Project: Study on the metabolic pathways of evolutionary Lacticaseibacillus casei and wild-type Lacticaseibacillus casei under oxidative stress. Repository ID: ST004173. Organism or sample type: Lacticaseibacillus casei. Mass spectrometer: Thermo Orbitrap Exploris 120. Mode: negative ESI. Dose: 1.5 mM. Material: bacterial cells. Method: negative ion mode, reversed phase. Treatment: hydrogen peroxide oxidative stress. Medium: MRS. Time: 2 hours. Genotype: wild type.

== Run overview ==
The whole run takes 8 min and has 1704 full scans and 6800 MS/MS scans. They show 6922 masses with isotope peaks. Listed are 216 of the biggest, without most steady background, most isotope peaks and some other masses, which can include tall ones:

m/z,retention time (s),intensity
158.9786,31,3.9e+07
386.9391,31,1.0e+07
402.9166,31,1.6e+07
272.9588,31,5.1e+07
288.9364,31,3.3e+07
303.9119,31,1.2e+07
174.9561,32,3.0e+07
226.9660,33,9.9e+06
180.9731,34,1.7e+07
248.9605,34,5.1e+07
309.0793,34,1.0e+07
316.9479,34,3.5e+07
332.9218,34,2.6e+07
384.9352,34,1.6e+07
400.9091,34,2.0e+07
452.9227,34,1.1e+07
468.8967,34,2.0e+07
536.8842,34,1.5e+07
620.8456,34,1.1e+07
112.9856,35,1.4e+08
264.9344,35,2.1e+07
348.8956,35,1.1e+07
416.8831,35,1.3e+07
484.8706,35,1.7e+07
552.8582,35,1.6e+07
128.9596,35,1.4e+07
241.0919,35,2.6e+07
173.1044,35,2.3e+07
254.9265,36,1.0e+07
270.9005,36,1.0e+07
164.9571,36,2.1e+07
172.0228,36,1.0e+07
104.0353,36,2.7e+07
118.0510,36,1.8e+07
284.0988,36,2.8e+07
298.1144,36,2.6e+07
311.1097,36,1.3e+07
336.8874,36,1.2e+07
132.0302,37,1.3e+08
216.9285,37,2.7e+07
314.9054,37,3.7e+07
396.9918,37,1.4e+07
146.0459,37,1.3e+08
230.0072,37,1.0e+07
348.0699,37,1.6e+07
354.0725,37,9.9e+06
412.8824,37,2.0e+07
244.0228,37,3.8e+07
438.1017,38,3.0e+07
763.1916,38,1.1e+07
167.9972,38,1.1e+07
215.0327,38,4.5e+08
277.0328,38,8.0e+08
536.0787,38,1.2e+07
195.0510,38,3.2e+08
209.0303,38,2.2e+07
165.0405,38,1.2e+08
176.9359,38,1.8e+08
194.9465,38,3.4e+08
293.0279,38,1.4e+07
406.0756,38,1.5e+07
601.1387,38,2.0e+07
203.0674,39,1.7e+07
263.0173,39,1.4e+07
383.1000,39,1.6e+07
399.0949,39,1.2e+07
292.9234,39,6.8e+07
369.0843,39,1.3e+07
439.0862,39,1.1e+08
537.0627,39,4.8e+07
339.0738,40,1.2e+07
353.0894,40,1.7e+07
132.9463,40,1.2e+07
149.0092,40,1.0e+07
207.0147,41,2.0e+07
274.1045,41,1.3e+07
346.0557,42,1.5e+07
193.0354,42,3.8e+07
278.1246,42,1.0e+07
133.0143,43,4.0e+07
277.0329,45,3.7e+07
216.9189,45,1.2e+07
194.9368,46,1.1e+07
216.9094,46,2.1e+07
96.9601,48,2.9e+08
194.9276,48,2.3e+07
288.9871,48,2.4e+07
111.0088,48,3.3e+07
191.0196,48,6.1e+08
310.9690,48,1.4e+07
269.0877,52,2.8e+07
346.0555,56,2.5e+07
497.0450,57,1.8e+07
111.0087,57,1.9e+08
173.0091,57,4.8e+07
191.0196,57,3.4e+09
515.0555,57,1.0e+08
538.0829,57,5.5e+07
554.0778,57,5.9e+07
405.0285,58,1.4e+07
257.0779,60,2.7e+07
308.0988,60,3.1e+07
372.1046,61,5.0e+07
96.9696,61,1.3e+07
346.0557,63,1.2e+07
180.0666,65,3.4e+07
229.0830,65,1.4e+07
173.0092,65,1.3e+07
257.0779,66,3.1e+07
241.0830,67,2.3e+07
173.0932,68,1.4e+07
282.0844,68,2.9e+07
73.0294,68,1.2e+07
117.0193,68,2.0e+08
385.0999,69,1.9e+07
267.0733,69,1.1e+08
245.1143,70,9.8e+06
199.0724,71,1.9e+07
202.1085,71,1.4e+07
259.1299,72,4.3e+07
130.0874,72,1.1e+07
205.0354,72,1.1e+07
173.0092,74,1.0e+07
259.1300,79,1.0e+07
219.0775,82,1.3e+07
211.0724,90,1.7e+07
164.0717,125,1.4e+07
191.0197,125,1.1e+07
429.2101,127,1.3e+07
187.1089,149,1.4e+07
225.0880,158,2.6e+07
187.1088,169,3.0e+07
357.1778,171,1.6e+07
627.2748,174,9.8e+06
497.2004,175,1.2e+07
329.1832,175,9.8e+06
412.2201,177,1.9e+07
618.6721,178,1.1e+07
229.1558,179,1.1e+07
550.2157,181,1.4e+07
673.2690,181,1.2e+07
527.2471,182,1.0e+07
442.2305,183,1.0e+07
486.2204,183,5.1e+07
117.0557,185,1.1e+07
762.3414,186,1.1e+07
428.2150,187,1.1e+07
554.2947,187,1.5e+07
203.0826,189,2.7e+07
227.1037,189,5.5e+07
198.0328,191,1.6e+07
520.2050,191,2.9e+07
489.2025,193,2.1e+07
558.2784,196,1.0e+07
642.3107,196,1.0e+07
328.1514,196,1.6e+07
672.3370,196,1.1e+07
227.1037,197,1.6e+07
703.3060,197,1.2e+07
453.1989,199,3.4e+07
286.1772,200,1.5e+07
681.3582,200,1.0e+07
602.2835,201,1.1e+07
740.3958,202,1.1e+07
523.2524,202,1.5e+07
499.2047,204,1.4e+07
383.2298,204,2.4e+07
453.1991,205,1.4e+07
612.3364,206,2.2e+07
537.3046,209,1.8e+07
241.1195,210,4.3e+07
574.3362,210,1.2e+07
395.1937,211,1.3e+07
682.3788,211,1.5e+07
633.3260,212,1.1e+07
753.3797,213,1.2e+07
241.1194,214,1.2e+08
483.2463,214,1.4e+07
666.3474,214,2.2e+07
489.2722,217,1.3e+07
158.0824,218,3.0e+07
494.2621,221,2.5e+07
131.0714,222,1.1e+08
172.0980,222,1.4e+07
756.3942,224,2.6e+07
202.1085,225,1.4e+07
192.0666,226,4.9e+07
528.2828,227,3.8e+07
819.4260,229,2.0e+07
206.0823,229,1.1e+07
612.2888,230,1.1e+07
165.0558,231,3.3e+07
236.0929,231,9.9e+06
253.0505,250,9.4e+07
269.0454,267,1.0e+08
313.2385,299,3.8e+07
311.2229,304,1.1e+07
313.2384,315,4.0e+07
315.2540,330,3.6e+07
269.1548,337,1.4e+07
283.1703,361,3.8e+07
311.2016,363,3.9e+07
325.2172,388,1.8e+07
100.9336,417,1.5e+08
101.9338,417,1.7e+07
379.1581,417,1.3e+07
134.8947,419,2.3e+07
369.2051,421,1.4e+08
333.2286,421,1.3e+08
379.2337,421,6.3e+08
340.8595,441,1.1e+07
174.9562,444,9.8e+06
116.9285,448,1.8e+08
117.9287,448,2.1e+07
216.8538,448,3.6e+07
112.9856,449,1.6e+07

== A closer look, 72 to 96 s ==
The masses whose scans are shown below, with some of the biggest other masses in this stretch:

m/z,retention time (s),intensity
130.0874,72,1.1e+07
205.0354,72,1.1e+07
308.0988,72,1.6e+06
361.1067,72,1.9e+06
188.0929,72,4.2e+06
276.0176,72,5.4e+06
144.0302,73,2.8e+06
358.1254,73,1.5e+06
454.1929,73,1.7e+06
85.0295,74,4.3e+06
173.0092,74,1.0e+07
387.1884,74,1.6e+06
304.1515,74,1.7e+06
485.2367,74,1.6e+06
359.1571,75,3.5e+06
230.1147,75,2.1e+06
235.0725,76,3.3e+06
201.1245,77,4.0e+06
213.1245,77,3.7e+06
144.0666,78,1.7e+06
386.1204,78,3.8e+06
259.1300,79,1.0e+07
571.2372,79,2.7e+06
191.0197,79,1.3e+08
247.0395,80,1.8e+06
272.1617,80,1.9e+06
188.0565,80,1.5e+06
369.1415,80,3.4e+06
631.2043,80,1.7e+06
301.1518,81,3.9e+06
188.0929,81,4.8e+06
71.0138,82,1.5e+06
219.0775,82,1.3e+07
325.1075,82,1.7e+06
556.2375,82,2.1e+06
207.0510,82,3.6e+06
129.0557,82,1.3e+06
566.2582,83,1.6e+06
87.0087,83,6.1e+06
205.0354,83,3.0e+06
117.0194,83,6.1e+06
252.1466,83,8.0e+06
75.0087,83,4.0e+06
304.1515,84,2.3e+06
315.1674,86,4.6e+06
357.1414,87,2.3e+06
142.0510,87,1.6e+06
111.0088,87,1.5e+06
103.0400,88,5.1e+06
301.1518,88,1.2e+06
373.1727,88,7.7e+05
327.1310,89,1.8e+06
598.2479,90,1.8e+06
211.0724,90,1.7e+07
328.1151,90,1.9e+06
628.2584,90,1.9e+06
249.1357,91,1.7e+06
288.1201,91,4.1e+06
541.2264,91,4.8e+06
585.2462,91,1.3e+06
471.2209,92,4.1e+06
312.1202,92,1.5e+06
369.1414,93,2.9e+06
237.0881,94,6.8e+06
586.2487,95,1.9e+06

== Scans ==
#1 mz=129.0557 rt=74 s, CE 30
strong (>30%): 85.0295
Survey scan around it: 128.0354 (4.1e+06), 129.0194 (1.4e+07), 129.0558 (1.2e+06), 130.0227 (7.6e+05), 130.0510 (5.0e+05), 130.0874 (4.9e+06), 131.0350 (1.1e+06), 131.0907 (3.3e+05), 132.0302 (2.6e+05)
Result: Ion C6H9O3-, likely [M-H]- of C6H10O3; structure open. A better scan would help confirm this. The spectrum may be mixed.
Ranked candidates for C6H10O3 [M-H]-: 2-Oxohexanoic acid, CCCCC(=O)C(=O)O, p=29% | 4-methyl-2-oxopentanoic acid, CC(C)CC(=O)C(=O)O, p=4% | none of these, p=67%

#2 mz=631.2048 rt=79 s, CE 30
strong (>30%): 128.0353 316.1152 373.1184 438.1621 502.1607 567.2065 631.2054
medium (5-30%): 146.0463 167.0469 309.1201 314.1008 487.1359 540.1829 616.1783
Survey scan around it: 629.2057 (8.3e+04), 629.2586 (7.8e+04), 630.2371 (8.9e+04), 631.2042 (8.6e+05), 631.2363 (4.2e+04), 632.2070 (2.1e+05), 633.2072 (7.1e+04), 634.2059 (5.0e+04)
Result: Peaks explained: 567.2065 C23H31N6O11-, 502.1607 C19H28N5O9S-. Ion C24H35N6O12S-, likely [M-H]- of C24H36N6O12S; structure open.
Ranked candidates for C24H36N6O12S [M-H]-: CS(=O)CCC(NC(=O)CNC(=O)C1CCC(=O)N1)C(=O)N1CC(O)CC1C(=O)NCC(=O)NC(CCC(=O)O)C(=O)O (in silico), p=14% | none of these, p=86%

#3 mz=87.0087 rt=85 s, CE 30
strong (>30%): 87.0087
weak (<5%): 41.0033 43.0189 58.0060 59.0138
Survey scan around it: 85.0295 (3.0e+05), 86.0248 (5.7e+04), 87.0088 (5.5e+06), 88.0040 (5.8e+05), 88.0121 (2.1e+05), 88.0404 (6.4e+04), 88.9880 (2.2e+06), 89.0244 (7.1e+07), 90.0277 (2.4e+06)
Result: The ion is C3H3O3-.

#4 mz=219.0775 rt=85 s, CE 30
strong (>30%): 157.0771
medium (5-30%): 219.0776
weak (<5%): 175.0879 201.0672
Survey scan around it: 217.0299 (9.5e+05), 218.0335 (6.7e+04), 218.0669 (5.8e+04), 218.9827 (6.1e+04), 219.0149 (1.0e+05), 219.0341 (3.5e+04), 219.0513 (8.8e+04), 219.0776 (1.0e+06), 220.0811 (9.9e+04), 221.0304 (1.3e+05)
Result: Fragment formulas: 175.0879 C10H11N2O-, 157.0771 C10H9N2-. Ion C11H11N2O3-, likely [M-H]- of C11H12N2O3; structure open.
Ranked candidates for C11H12N2O3 [M-H]-: O=C(O)C1CC2(O)c3ccccc3NC2N1, p=30% | Oxindolylalanine, NC(CC1C(=O)Nc2ccccc21)C(=O)O, p=20% | O=C(O)C1CC2c3ccccc3NOC2N1, p=6% | none of these, p=44%

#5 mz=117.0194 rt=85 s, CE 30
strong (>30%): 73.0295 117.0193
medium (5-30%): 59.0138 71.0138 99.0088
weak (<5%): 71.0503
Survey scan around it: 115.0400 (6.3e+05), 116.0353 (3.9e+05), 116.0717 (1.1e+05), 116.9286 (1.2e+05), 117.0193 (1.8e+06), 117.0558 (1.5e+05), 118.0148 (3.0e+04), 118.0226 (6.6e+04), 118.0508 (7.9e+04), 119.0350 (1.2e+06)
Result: Peaks explained: 99.0088 C4H3O3-, 73.0295 C3H5O2-, 59.0138 C2H3O2-. The ion is C4H5O4-.

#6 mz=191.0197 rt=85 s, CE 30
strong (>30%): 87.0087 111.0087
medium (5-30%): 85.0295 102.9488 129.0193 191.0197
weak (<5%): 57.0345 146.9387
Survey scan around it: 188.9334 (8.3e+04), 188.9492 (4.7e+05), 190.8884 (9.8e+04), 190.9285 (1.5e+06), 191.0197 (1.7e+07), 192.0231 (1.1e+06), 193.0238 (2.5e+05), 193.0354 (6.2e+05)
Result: [M-H]-, C6H8O7, OC(=O)CC(O)(CC(=O)O)C(=O)O, Citric acid [level 2]

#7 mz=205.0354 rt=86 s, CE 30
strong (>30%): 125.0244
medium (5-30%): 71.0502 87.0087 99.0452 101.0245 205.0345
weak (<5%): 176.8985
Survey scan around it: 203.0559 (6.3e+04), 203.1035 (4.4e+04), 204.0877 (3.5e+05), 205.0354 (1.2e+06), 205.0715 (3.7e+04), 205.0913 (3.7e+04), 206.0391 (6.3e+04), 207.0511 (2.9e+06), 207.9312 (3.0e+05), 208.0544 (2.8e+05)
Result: Assigned ions: 125.0244 C6H5O3-, 99.0452 C5H7O2-, 87.0087 C3H3O3-. Putatively 2-methylcitrate (C7H10O7, [M-H]-): CC(C(=O)O)C(O)(CC(=O)O)C(=O)O

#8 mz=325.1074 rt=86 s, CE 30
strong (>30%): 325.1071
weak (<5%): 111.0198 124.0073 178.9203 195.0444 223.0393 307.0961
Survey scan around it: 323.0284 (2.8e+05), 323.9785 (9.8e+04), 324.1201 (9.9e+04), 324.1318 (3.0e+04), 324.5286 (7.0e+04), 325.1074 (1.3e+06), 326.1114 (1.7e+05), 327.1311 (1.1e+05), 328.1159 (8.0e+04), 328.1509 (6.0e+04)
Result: Losses from the precursor: H2O to 307.0961. Fragments: 223.0393 C6H11N2O5S-, 195.0444 C5H11N2O4S-, 124.0073 C2H6NO3S-. [M-H]- of C11H22N2O7S, probably CC(C)(CO)C(O)C(=O)NCCC(=O)NCCS(=O)(=O)O.
Ranked candidates for C11H22N2O7S [M-H]-: CC(C)(CO)C(O)C(=O)NCCC(=O)NCCS(=O)(=O)O, p=79% | none of these, p=21%

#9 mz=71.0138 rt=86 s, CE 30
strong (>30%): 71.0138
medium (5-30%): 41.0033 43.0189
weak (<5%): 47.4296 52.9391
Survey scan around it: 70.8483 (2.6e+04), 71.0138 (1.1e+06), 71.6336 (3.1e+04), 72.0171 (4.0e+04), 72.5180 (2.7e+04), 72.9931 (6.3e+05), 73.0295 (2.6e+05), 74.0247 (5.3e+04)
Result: Losses from the precursor: CO to 43.0189, CH2O to 41.0033. The ion is C3H3O2-.
Ranked candidates for C3H4O2 [M-H]-: Acrylic acid, C=CC(=O)O, p=17% | none of these, p=83%

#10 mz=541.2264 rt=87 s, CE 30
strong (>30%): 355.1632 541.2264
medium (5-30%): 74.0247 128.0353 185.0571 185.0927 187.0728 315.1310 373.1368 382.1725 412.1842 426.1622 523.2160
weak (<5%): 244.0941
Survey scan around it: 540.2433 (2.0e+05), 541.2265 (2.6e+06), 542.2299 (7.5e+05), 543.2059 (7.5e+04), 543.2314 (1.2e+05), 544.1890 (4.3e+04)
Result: The ion is C22H33N6O10-.

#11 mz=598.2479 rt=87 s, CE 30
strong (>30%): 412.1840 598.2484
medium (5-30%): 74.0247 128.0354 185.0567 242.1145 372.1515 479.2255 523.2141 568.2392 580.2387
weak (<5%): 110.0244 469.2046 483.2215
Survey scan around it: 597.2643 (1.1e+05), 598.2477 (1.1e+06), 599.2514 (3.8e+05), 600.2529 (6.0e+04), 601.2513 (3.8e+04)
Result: Ion C24H36N7O11-, likely [M-H]- of C24H37N7O11; structure open.

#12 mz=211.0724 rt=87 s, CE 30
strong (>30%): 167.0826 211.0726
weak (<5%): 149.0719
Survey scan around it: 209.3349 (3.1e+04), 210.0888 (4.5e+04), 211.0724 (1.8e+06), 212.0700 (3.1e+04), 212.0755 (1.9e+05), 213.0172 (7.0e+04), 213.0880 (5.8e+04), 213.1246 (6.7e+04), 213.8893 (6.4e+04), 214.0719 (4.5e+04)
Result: Ion C9H11N2O4-, likely [M-H]- of C9H12N2O4; structure open.

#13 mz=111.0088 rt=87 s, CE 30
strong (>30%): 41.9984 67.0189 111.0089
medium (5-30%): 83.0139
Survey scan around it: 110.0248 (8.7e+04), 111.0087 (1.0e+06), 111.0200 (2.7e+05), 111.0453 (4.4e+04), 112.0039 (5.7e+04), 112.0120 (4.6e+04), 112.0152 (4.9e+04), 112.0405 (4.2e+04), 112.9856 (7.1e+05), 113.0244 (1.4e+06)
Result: Fragment formulas: 83.0139 C4H3O2-, 67.0189 C4H3O-. Ion C5H3O3-, likely [M-H]- of C5H4O3; structure open.
Ranked candidates for C5H4O3 [M-H]-: 5-hydroxyfuran-2-carbaldehyde, O=Cc1ccc(O)o1, p=12% | 5-hydroxypyran-2-one, O=c1ccc(O)co1, p=4% | 3-hydroxy-2H-pyran-2-one, O=c1occcc1O, p=4% | none of these, p=80%

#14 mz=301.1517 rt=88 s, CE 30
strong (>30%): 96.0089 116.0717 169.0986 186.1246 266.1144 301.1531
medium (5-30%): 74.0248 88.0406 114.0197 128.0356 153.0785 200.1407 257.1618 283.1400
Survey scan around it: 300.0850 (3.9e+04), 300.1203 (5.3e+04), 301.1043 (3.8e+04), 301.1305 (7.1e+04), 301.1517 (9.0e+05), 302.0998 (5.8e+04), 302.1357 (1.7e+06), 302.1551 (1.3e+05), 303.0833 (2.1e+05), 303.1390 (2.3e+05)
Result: Ion C12H21N4O5-, likely [M-H]- of C12H22N4O5; structure open.

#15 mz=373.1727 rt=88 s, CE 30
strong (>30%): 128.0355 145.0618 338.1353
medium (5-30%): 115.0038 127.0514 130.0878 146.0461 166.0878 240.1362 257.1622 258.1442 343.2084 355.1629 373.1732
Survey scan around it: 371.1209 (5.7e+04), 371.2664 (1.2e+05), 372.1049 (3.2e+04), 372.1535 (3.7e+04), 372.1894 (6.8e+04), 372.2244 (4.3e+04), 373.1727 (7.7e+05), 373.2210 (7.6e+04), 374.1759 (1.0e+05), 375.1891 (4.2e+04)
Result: Losses from the precursor: H2O to 355.1629, H2O + NH3 to 338.1353. Ion C15H25N4O7-, likely [M-H]- of C15H26N4O7; structure open. Likely class: Polypeptides.
Ranked candidates for C15H26N4O7 [M-H]-: Asp-Ile-Gln, CCC(C)C(NC(=O)C(N)CC(=O)O)C(=O)NC(CCC(N)=O)C(=O)O, p=19% | Asp-Leu-Gln, CC(C)CC(NC(=O)C(N)CC(=O)O)C(=O)NC(CCC(N)=O)C(=O)O, p=12% | none of these, p=69%

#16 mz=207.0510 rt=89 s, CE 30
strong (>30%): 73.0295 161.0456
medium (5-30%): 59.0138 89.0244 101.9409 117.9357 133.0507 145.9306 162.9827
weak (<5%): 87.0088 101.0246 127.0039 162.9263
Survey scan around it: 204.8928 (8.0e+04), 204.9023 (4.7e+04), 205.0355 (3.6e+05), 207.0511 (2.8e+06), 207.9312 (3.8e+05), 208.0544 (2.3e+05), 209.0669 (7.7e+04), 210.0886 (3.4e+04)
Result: Assigned ions: 161.0456 C6H9O5-, 133.0507 C5H9O4-, 73.0295 C3H5O2-, 59.0138 C2H3O2-. The ion is C7H11O7-.

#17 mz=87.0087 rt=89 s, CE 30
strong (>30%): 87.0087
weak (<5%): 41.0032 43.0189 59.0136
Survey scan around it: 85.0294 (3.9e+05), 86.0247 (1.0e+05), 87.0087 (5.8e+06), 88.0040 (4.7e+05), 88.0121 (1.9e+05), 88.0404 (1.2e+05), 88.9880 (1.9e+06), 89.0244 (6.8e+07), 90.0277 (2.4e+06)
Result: Assigned ions: 59.0136 C2H3O2-, 43.0189 C2H3O-, 41.0032 C2HO-. The ion is C3H3O3-.

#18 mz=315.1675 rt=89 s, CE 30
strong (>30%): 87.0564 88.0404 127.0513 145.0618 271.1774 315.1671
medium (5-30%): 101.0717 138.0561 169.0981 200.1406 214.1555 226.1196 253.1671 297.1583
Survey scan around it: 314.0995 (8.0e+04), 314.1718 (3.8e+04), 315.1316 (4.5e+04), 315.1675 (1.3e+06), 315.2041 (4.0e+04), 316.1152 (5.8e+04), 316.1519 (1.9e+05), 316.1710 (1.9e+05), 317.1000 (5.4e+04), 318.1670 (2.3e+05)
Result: The ion is C13H23N4O5-.

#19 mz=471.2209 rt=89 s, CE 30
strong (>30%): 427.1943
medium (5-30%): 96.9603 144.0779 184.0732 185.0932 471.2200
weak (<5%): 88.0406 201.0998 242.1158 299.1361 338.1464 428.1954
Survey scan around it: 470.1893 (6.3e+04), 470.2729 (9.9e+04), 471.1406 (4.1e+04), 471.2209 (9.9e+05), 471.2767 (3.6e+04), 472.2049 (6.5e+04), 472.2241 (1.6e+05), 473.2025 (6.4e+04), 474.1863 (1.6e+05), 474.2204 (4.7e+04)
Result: Ion C19H31N6O8-, likely [M-H]- of C19H32N6O8; structure open.

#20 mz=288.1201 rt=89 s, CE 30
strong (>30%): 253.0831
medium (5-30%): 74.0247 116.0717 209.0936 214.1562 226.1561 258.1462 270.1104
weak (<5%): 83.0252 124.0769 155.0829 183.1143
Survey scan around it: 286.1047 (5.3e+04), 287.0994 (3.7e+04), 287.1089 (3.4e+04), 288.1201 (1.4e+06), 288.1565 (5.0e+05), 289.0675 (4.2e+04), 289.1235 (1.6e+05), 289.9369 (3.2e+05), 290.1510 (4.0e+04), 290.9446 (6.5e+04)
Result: Losses from the precursor: H2O to 270.1104, H2O + NH3 to 253.0831. Tentatively Asp-Gly-Val, CC(C)C(NC(=O)CNC(=O)C(N)CC(=O)O)C(=O)O or a related isomer (C11H19N3O6, [M-H]-).

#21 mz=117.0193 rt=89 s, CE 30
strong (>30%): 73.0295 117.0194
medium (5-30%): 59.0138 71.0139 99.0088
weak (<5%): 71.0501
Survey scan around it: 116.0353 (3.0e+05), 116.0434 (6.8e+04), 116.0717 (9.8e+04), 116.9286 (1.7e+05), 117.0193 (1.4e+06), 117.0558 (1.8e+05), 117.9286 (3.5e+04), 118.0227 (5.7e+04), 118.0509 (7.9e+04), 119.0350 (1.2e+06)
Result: Fragment formulas: 99.0088 C4H3O3-, 73.0295 C3H5O2-, 71.0139 C3H3O2-, 59.0138 C2H3O2-. The ion is C4H5O4-.

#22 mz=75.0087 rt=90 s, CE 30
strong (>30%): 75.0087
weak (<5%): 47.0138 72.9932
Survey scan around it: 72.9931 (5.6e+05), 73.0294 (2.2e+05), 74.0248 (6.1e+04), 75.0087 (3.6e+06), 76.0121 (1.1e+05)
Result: Losses from the precursor: CO to 47.0138. The ion is C2H3O3-. Possibly formed in the source.

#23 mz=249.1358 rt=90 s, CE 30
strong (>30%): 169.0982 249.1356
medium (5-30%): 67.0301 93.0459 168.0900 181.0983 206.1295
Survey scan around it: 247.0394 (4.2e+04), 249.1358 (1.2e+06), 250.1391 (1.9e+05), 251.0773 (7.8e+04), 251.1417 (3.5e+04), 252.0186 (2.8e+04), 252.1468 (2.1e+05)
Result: Tentatively Cyclo(histidyl-leucyl), CC(C)CC1NC(=O)C(Cc2cnc[nH]2)NC1=O or a related isomer (C12H18N4O2, [M-H]-).

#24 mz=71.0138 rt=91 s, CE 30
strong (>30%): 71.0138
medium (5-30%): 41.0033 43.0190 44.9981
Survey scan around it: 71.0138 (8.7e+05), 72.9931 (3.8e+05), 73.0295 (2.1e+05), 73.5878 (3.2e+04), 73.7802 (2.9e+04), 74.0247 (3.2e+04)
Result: Losses from the precursor: CO to 43.0190, CH2O to 41.0033. Assigned ions: 44.9981 CHO2-, 43.0190 C2H3O-, 41.0033 C2HO-. Ion C3H3O2-, likely [M-H]- of C3H4O2; structure open.
Ranked candidates for C3H4O2 [M-H]-: Acrylic acid, C=CC(=O)O, p=36% | none of these, p=64%

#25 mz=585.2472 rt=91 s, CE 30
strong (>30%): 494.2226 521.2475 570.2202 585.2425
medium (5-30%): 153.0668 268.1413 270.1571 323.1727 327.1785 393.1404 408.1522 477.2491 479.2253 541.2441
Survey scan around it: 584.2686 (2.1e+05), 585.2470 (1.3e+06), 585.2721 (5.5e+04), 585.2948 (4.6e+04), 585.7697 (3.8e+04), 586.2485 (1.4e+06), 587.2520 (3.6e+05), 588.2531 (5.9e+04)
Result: By mass alone: 153.0668 C7H9N2O2-. No formula scored well. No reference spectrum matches.

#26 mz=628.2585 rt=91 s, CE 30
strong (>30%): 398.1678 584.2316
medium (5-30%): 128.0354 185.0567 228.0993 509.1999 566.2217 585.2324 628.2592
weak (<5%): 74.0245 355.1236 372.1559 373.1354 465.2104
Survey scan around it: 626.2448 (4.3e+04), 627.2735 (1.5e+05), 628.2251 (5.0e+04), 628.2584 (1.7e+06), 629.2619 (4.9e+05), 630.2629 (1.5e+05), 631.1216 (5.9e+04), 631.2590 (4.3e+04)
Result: Ion C25H38N7O12-, likely [M-H]- of C25H39N7O12; structure open.

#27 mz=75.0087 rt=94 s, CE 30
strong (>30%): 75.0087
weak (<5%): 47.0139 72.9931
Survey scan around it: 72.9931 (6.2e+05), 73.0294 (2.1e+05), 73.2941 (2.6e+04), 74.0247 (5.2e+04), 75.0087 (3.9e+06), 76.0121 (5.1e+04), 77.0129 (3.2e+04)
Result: Losses from the precursor: CO to 47.0139. The ion is C2H3O3-. Possibly formed in the source.

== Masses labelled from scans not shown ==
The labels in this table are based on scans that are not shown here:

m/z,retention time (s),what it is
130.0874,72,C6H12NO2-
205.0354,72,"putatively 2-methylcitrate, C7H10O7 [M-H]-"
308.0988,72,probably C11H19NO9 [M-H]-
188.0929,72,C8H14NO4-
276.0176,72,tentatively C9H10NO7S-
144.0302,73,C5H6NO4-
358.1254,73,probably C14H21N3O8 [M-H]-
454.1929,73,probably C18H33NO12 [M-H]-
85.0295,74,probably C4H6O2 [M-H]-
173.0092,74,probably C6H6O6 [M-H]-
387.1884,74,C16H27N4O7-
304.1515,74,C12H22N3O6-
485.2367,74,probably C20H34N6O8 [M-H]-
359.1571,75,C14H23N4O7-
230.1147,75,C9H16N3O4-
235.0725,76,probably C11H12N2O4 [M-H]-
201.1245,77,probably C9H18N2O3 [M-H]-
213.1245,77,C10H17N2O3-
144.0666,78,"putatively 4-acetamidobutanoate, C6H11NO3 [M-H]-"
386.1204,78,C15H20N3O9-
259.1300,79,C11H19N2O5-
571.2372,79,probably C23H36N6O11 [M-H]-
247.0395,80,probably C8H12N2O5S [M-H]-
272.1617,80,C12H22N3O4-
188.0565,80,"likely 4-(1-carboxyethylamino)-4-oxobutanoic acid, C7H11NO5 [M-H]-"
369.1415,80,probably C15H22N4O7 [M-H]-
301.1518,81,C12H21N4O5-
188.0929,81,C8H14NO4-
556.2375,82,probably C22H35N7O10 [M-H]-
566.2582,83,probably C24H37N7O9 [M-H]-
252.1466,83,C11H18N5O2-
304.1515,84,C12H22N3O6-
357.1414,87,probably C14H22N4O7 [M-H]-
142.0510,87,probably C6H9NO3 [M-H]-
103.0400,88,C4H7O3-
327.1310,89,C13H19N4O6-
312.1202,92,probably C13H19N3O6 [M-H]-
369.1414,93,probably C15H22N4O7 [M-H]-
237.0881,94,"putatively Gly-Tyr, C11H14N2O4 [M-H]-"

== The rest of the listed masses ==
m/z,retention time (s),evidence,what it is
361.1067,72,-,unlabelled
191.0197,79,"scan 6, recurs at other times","putatively Citric acid, C6H8O7 [M-H]- (perhaps background, or a peak's tail)"
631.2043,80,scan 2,probably C24H36N6O12S [M-H]-
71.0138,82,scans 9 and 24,probably C3H4O2 [M-H]-
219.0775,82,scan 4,probably C11H12N2O3 [M-H]-
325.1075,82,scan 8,"likely CC(C)(CO)C(O)C(=O)NCCC(=O)NCCS(=O)(=O)O, C11H22N2O7S [M-H]-"
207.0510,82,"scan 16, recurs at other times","C7H11O7- (perhaps background, or a peak's tail)"
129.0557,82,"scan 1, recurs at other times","probably C6H10O3 [M-H]- (the spectrum may be mixed) (perhaps background, or a peak's tail)"
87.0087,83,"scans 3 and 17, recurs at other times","C3H3O3- (perhaps background, or a peak's tail)"
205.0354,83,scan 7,"putatively 2-methylcitrate, C7H10O7 [M-H]-"
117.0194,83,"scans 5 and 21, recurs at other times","C4H5O4- (perhaps background, or a peak's tail)"
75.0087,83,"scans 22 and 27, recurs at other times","probably C2H3O3- (perhaps background, or a peak's tail)"
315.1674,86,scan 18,C13H23N4O5-
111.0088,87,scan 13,probably C5H4O3 [M-H]-
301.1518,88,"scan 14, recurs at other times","probably C12H22N4O5 [M-H]- (perhaps background, or a peak's tail)"
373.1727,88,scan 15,probably C15H26N4O7 [M-H]-
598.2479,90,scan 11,probably C24H37N7O11 [M-H]-
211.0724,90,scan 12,probably C9H12N2O4 [M-H]-
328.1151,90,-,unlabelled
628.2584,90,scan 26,probably C25H39N7O12 [M-H]-
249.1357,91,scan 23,"tentatively Cyclo(histidyl-leucyl) or an isomer, C12H18N4O2 [M-H]-"
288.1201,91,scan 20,"tentatively Asp-Gly-Val or an isomer, C11H19N3O6 [M-H]-"
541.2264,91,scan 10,C22H33N6O10-
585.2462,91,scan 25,unlabelled
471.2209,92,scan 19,probably C19H32N6O8 [M-H]-
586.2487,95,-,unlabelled